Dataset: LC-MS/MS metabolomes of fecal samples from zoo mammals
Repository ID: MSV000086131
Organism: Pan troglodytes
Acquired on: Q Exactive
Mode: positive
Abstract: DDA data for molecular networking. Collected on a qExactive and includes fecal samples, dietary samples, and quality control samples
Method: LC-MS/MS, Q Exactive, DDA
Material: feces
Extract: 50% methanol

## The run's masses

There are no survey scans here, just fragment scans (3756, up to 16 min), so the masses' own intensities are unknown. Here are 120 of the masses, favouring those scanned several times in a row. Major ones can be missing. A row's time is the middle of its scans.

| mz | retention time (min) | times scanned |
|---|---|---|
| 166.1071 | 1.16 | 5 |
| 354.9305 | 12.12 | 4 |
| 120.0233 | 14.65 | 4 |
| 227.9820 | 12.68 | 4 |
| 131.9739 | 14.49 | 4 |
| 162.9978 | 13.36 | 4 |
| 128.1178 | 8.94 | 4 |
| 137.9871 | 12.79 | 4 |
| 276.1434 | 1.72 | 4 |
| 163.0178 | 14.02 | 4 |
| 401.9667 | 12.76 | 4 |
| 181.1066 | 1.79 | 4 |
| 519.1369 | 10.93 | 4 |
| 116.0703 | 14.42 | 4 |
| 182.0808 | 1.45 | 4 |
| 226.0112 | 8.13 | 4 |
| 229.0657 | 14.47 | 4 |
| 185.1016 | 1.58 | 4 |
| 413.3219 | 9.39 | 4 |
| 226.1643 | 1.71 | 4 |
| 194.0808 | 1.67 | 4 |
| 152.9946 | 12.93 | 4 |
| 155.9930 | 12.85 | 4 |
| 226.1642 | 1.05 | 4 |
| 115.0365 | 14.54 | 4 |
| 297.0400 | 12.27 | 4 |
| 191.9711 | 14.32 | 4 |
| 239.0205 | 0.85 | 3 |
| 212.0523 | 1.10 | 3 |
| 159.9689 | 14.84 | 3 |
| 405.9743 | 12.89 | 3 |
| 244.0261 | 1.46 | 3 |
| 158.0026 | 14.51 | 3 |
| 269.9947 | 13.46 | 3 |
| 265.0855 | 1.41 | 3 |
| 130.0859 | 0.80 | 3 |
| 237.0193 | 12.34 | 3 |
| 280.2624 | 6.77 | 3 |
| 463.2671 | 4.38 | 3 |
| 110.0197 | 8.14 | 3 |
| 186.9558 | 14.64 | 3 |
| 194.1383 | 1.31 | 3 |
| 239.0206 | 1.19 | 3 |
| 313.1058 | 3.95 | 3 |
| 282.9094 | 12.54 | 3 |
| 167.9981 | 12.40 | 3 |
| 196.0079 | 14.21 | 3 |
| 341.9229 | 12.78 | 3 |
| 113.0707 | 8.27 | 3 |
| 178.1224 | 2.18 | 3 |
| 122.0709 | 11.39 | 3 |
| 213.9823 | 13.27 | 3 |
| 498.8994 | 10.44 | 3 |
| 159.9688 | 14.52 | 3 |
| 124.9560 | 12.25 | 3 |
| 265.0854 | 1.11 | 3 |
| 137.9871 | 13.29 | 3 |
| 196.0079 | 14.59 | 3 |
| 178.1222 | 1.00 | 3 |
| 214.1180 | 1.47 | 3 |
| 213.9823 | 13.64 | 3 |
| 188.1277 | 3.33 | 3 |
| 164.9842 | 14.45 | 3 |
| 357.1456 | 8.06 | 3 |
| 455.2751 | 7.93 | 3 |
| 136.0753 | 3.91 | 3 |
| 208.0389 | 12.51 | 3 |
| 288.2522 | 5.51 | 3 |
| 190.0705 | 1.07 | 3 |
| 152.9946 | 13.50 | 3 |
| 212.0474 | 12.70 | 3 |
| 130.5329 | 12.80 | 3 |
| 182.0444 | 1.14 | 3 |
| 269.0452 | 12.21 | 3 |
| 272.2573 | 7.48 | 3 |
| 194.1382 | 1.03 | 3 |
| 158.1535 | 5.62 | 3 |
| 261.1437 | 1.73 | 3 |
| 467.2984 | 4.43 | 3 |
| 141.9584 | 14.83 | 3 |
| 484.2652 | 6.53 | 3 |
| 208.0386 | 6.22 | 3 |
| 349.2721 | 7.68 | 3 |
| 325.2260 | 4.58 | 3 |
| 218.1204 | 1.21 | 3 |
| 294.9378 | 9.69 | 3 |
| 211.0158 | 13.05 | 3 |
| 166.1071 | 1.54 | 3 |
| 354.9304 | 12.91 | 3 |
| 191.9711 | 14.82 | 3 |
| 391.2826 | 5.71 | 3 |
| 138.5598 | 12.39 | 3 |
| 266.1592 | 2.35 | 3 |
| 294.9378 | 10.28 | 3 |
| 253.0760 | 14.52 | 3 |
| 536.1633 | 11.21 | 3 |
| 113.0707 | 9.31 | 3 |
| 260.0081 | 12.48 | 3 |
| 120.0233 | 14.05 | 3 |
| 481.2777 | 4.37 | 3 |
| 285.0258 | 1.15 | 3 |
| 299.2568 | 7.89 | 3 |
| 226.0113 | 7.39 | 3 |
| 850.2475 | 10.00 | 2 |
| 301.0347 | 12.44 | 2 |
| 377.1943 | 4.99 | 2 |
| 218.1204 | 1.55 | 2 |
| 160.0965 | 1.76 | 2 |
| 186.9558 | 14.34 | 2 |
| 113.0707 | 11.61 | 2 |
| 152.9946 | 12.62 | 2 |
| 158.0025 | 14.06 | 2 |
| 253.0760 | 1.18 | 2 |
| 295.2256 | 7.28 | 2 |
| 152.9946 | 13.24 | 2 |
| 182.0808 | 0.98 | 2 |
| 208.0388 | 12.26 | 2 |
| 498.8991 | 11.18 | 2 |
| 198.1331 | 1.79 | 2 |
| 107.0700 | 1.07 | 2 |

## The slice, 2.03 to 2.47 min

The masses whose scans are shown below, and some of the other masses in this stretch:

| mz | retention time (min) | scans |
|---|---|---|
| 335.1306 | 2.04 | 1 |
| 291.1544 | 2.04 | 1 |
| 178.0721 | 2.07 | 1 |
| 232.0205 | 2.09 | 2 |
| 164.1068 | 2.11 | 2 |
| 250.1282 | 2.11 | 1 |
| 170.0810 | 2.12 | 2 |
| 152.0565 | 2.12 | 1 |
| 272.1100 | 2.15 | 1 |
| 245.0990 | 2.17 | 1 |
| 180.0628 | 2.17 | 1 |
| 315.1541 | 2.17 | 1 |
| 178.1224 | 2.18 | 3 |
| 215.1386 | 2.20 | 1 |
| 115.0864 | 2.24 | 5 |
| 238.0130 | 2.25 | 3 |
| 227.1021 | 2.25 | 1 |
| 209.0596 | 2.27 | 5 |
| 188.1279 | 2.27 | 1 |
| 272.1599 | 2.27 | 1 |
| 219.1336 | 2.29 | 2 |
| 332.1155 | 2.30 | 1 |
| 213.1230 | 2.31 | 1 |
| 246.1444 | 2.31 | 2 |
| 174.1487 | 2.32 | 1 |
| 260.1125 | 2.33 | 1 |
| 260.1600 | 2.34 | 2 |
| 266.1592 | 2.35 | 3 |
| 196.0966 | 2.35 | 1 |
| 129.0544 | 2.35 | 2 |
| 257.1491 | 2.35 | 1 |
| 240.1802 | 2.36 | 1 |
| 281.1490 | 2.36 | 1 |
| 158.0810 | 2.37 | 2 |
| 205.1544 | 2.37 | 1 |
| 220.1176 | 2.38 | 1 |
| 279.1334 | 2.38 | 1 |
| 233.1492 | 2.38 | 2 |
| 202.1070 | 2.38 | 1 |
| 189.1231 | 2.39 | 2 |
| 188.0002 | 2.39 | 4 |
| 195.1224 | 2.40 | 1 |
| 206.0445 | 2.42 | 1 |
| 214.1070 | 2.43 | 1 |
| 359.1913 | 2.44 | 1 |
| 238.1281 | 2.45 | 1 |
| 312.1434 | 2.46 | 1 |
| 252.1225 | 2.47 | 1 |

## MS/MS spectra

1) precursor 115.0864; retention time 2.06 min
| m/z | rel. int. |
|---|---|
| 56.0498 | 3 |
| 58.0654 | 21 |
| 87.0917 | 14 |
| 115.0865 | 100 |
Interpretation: [M+H]+ of C5H10N2O; best candidate, uncertain: 1,3-Dimethyl-2-imidazolidinone, CN1CCN(C)C1=O. Estimated probability 0.68.
Peak assignments: 56.0498 C3H6N+ | 58.0654 C3H8N+ | 87.0917 C4H11N2+ | 115.0865 C5H11N2O+ precursor
Ranked candidates for C5H10N2O [M+H]+: 0.68 1,3-Dimethyl-2-imidazolidinone, CN1CCN(C)C1=O | 0.07 1-methylpiperazin-2-one, CN1CCNCC1=O | 0.25 other

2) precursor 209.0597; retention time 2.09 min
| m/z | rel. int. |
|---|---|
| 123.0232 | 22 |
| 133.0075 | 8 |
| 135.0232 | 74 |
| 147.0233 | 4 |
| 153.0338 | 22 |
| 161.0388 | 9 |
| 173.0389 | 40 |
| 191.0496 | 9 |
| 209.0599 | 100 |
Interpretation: Losses from the precursor: H2O to 191.0496, 2 H2O to 173.0389.

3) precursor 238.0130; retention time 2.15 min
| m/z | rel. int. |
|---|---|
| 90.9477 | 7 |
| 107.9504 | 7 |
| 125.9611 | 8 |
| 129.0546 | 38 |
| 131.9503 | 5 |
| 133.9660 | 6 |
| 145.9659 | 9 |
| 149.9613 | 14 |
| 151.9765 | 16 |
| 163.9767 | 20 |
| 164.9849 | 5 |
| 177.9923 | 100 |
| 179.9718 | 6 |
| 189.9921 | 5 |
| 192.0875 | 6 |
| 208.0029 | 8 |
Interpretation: Likely inorganic or metal-containing ion. Estimated probability 0.80.

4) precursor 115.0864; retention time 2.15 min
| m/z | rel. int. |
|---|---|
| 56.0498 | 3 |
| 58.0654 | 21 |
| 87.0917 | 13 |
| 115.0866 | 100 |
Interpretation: [M+H]+ of C5H10N2O; best candidate, uncertain: 1,3-Dimethyl-2-imidazolidinone, CN1CCN(C)C1=O. Estimated probability 0.68.
Peak assignments: 56.0498 C3H6N+ | 58.0654 C3H8N+ | 87.0917 C4H11N2+ | 115.0866 C5H11N2O+ precursor
Ranked candidates for C5H10N2O [M+H]+: 0.68 1,3-Dimethyl-2-imidazolidinone, CN1CCN(C)C1=O | 0.07 1-methylpiperazin-2-one, CN1CCNCC1=O | 0.25 other

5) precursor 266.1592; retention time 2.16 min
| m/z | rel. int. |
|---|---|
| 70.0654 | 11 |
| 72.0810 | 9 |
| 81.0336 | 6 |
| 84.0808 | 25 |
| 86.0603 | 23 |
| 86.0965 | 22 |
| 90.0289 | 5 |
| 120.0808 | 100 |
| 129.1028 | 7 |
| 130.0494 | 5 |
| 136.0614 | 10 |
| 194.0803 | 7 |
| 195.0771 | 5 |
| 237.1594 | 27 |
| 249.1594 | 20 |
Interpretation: Best ion formula, uncertain: C11H24NO6+. This ion alone may not settle the call. Estimated probability 0.56.
Peak assignments: 70.0654 C4H8N+ | 72.0810 C4H10N+ | 81.0336 C5H5O+ | 84.0808 C5H10N+ | 86.0603 C4H8NO+ | 86.0965 C5H12N+ | 120.0808 C8H10N+ | 130.0494 C5H8NO3+

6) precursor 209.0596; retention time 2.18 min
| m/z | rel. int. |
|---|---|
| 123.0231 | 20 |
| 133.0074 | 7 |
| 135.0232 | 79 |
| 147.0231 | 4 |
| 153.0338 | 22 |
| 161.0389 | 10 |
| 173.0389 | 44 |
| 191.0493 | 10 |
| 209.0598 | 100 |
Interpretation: Losses from the precursor: H2O to 191.0493, 2 H2O to 173.0389.

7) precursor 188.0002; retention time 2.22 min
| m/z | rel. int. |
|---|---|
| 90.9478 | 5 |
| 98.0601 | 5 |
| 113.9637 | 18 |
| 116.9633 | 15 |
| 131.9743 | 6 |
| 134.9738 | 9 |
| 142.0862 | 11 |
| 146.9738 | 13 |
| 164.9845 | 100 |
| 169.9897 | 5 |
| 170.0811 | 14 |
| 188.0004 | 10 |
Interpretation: Likely inorganic or metal-containing ion. Estimated probability 0.80.

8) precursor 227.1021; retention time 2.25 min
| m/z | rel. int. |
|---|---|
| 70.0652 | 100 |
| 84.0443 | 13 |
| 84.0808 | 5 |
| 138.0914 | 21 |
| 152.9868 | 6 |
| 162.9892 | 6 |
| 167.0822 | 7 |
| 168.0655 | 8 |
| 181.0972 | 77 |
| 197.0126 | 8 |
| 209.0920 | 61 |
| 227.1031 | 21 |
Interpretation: Likely Cyclo(Pro-Glu), O=C(O)CCC1NC(=O)C2CCCN2C1=O or a close isomer (C10H14N2O4, [M+H]+). Estimated probability 0.72. Class: Carboxylic acids and derivatives.
Peak assignments: 70.0652 C4H8N+ | 84.0443 C4H6NO+ | 84.0808 C5H10N+ | 138.0914 C8H12NO+ | 167.0822 C8H11N2O2+ | 168.0655 C8H10NO3+ | 181.0972 C9H13N2O2+ | 209.0920 C10H13N2O3+ | 227.1031 C10H15N2O4+ precursor

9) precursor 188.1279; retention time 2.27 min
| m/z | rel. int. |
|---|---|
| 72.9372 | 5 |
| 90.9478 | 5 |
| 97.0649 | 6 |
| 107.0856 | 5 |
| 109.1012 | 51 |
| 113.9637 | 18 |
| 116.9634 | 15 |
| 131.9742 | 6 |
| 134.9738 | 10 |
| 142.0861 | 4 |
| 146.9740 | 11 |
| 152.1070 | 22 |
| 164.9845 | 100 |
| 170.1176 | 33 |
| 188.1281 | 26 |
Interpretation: Best ion formula, uncertain: C9H18NO3+. The call may need more than this one scan.

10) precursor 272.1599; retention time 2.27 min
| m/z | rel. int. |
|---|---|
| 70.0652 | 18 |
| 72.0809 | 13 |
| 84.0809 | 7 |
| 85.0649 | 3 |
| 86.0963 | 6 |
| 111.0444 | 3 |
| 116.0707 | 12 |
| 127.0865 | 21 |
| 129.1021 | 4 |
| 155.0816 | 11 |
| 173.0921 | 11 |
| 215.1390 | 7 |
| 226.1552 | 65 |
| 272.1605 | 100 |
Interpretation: Best ion formula, uncertain: C12H22N3O4+. Estimated probability 0.59.
Peak assignments: 70.0652 C4H8N+ | 72.0809 C4H10N+ | 84.0809 C5H10N+ | 85.0649 C5H9O+ | 86.0963 C5H12N+ | 111.0444 C6H7O2+ | 116.0707 C5H10NO2+ | 127.0865 C6H11N2O+ | 129.1021 C6H13N2O+ | 155.0816 C7H11N2O2+ | 173.0921 C7H13N2O3+ | 215.1390 C10H19N2O3+ | 226.1552 C11H20N3O2+ | 272.1605 C12H22N3O4+ precursor

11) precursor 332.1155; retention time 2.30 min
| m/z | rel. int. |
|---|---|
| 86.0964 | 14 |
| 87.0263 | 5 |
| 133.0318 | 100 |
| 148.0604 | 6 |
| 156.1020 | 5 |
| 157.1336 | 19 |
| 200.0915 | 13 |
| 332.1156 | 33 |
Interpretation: Fragments with one fitting formula: 156.1020 C8H14NO2+, 148.0604 C5H10NO4+, 86.0964 C5H12N+. Formula candidates: C14H22NO6S+ 0.09.

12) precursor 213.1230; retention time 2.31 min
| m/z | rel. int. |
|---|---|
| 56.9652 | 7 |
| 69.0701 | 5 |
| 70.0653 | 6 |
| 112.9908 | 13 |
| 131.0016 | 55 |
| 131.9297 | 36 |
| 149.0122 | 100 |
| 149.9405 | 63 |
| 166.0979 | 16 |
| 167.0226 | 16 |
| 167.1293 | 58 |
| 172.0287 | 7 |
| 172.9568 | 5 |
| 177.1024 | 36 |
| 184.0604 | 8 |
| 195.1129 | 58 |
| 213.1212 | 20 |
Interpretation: Best ion formula, uncertain: C10H17N2O3+. This ion alone may not settle the call. Some main peaks are unassigned, so the spectrum may be mixed.

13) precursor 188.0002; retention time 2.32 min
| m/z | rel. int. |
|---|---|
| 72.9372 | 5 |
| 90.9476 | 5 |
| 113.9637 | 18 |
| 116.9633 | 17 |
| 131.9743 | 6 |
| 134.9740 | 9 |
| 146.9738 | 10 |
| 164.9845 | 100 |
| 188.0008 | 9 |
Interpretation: Likely inorganic or metal-containing ion. Estimated probability 0.80.

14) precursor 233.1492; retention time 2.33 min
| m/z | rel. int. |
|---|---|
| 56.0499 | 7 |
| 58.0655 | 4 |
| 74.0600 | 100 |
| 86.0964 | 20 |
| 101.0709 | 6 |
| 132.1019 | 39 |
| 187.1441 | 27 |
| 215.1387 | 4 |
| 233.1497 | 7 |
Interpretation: C10H21N2O4+; most likely C10H20N2O4 as [M+H]+. No structure assigned. Estimated probability 0.98. Class: Carboxylic acids and derivatives.
Peak assignments: 56.0499 C3H6N+ | 58.0655 C3H8N+ | 74.0600 C3H8NO+ | 86.0964 C5H12N+ | 101.0709 C4H9N2O+ | 132.1019 C6H14NO2+ | 187.1441 C9H19N2O2+ | 215.1387 C10H19N2O3+ | 233.1497 C10H21N2O4+ precursor

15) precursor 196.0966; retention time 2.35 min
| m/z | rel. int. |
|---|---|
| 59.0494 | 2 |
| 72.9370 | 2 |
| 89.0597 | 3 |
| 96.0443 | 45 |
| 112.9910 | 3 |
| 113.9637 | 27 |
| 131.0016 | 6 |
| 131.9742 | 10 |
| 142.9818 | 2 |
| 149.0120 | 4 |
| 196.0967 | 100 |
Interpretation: Best ion formula, uncertain: C10H14NO3+. The call may need more than this one scan. Estimated probability 0.54.
Peak assignments: 59.0494 C3H7O+ | 89.0597 C4H9O2+ | 96.0443 C5H6NO+ | 196.0967 C10H14NO3+ precursor

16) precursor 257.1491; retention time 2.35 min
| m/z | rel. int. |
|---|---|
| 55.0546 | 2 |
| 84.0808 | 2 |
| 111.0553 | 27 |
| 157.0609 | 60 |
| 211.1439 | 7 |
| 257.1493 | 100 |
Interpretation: Best ion formula, uncertain: C12H21N2O4+. Estimated probability 0.79.
Peak assignments: 55.0546 C4H7+ | 84.0808 C5H10N+ | 111.0553 C5H7N2O+ | 157.0609 C6H9N2O3+ | 211.1439 C11H19N2O2+ | 257.1493 C12H21N2O4+ precursor

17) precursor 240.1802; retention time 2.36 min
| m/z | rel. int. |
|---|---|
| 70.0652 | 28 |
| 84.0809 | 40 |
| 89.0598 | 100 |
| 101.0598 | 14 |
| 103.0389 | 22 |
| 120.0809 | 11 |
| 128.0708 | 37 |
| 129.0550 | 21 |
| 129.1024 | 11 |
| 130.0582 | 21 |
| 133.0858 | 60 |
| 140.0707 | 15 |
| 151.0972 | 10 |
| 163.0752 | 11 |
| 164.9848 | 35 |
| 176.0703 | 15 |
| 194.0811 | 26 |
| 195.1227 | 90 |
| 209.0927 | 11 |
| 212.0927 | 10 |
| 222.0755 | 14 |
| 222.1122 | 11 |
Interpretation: Ion formula C10H26NO5+; adduct and structure open. This scan alone may not settle the call. Estimated probability 0.97.
Peak assignments: 89.0598 C4H9O2+ | 101.0598 C5H9O2+ | 103.0389 C4H7O3+ | 129.0550 C6H9O3+ | 151.0972 C6H15O4+ | 195.1227 C8H19O5+

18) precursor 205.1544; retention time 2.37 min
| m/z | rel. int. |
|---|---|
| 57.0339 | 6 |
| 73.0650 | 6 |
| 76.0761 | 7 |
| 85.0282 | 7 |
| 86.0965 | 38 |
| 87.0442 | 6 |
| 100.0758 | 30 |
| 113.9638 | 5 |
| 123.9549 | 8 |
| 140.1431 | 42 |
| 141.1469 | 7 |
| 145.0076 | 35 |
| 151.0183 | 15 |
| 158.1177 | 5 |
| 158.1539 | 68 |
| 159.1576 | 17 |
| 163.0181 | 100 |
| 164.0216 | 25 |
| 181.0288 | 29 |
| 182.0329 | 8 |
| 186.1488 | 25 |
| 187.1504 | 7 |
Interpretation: Fragments with one fitting formula: 158.1539 C9H20NO+, 158.1177 C8H16NO2+, 140.1431 C9H18N+, 100.0758 C5H10NO+, 87.0442 C4H7O2+, 86.0965 C5H12N+, 76.0761 C3H10NO+, 73.0650 C4H9O+, 57.0339 C3H5O+.

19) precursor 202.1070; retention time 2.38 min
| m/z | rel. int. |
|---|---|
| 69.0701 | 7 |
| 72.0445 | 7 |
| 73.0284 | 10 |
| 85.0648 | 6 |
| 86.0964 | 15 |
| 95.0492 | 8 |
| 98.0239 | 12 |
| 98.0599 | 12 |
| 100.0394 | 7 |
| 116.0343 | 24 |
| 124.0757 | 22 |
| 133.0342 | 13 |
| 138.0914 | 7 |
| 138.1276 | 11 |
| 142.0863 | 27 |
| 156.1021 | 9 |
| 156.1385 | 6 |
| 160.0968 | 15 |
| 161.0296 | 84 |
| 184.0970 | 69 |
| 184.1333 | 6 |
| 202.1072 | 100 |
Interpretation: [M+H-H2O]+ of C9H17NO5; best candidate, uncertain: pantothenic acid, CC(C)(CO)C(O)C(=O)NCCC(=O)O. Estimated probability 0.58.
Peak assignments: 69.0701 C5H9+ | 72.0445 C3H6NO+ | 73.0284 C3H5O2+ | 85.0648 C5H9O+ | 86.0964 C5H12N+ | 95.0492 C6H7O+ | 98.0239 C4H4NO2+ | 98.0599 C5H8NO+ | 100.0394 C4H6NO2+ | 116.0343 C4H6NO3+ | 124.0757 C7H10NO+ | 138.0914 C8H12NO+ | 142.0863 C7H12NO2+ | 156.1021 C8H14NO2+ | 160.0968 C7H14NO3+ | 184.0970 C9H14NO3+ | 202.1072 C9H16NO4+ precursor
Ranked candidates for C9H17NO5 [M+H-H2O]+: 0.58 pantothenic acid, CC(C)(CO)C(O)C(=O)NCCC(=O)O | 0.42 other

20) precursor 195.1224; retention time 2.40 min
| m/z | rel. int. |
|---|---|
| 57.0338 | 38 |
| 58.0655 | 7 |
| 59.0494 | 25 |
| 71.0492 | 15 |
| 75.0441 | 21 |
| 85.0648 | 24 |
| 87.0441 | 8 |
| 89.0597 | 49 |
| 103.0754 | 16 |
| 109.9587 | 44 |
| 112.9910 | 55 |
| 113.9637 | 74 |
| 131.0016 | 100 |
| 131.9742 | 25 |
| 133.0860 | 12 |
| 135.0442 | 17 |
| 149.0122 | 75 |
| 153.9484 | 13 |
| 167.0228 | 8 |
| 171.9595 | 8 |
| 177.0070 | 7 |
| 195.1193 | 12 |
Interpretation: Best ion formula, uncertain: C8H19O5+. Some main peaks are unassigned, so the spectrum may be mixed.

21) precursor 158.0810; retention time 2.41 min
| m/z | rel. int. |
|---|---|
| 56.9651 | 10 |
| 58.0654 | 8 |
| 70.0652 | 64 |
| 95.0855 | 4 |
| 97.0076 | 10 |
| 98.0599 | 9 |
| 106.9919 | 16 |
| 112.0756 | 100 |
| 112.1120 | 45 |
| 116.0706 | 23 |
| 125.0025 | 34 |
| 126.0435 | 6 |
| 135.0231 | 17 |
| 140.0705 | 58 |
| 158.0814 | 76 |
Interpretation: C7H12NO3+; most likely C7H11NO3 as [M+H]+. No structure assigned. This scan alone may not settle the call. Estimated probability 0.76.
Peak assignments: 58.0654 C3H8N+ | 70.0652 C4H8N+ | 98.0599 C5H8NO+ | 112.0756 C6H10NO+ | 116.0706 C5H10NO2+ | 140.0705 C7H10NO2+ | 158.0814 C7H12NO3+ precursor
Ranked candidates for C7H11NO3 [M+H]+: 0.35 N-acetylproline, CC(=O)N1CCCC1C(=O)O | 0.65 other

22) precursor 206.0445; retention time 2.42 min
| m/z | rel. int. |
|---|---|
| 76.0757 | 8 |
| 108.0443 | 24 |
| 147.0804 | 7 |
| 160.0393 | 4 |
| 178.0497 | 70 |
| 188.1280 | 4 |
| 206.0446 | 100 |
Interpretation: C10H8NO4+; most likely C10H7NO4 as [M+H]+. No structure assigned. Estimated probability 0.80. Class: Quinolines and derivatives.
Peak assignments: 108.0443 C6H6NO+ | 160.0393 C9H6NO2+ | 178.0497 C9H8NO3+ | 206.0446 C10H8NO4+ precursor

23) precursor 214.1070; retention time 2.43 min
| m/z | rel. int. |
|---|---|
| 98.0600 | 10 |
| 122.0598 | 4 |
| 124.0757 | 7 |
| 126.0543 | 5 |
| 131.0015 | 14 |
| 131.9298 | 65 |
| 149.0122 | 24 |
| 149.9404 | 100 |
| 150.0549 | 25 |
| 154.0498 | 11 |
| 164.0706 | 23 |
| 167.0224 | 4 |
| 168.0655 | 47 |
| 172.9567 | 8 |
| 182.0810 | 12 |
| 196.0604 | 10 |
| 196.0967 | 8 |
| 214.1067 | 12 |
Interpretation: Best ion formula, uncertain: C10H16NO4+. This scan alone may not settle the call. Some main peaks are unassigned, so the spectrum may be mixed.

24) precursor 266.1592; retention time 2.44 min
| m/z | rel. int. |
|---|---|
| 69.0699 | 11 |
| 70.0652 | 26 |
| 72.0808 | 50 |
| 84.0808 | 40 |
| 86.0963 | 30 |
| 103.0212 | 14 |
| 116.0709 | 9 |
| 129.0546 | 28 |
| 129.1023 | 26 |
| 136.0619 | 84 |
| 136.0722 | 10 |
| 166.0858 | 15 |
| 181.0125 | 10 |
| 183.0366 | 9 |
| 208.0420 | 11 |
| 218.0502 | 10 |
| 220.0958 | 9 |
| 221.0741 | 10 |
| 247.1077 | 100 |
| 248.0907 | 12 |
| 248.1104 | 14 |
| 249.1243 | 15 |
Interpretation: Losses from the precursor: C6H12O6 to 86.0963. Fragments with one fitting formula: 129.1023 C6H13N2O+, 116.0709 C5H10NO2+, 86.0963 C5H12N+, 84.0808 C5H10N+, 72.0808 C4H10N+, 70.0652 C4H8N+, 69.0699 C5H9+.

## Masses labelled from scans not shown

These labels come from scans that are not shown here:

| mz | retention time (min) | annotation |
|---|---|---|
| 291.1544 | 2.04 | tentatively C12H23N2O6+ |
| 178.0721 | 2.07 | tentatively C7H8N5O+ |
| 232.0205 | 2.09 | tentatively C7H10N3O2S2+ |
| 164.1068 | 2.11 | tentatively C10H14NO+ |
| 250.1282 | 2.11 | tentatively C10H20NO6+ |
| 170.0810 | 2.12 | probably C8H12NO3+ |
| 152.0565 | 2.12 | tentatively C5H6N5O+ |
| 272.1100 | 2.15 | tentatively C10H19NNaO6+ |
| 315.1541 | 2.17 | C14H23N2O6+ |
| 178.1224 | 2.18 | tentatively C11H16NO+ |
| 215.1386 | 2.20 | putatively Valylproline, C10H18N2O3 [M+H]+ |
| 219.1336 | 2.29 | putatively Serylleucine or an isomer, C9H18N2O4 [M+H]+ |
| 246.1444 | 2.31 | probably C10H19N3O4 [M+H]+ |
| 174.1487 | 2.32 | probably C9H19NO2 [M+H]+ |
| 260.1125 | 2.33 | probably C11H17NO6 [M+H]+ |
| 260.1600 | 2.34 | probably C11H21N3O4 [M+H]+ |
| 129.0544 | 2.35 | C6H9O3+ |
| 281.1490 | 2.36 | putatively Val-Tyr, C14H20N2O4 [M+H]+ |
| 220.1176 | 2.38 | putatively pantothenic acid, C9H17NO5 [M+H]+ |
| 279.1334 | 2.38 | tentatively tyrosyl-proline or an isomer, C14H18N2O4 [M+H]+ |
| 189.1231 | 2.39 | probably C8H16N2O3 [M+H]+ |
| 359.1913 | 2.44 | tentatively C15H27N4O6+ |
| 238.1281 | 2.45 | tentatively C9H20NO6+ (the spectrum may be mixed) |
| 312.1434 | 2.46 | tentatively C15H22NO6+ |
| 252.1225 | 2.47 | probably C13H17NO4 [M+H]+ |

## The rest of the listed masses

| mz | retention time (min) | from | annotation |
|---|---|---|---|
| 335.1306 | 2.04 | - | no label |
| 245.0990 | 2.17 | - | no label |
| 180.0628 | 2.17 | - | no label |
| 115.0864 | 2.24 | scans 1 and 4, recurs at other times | tentatively 1,3-Dimethyl-2-imidazolidinone, C5H10N2O [M+H]+ (perhaps background, or a peak's tail) |
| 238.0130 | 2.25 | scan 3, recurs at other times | probably an inorganic or metal-containing ion (perhaps background, or a peak's tail) |
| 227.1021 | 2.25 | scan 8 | likely Cyclo(Pro-Glu) or an isomer, C10H14N2O4 [M+H]+ |
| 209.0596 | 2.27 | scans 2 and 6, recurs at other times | no label (perhaps background, or a peak's tail) |
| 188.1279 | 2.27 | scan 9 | tentatively C9H18NO3+ |
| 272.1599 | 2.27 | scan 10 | tentatively C12H22N3O4+ |
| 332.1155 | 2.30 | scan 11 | no label |
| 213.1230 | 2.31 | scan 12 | tentatively C10H17N2O3+ (the spectrum may be mixed) |
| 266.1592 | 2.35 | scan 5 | tentatively C11H24NO6+ |
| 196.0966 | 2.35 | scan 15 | tentatively C10H14NO3+ |
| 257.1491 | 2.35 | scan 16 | tentatively C12H21N2O4+ |
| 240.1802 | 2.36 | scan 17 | probably C10H26NO5+, in a PEG-type series, so probably a contaminant |
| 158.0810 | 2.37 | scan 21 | probably C7H11NO3 [M+H]+ |
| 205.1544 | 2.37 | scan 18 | no label |
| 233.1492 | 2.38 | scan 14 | probably C10H20N2O4 [M+H]+ |
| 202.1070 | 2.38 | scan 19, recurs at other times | tentatively pantothenic acid, C9H17NO5 [M+H-H2O]+ (perhaps background, or a peak's tail) |
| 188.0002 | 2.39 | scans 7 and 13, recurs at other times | probably an inorganic or metal-containing ion (perhaps background, or a peak's tail) |
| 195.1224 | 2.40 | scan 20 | tentatively C8H19O5+ (the spectrum may be mixed) |
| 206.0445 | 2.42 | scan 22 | probably C10H7NO4 [M+H]+ |
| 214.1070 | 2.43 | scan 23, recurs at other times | tentatively C10H16NO4+ (the spectrum may be mixed) (perhaps background, or a peak's tail) |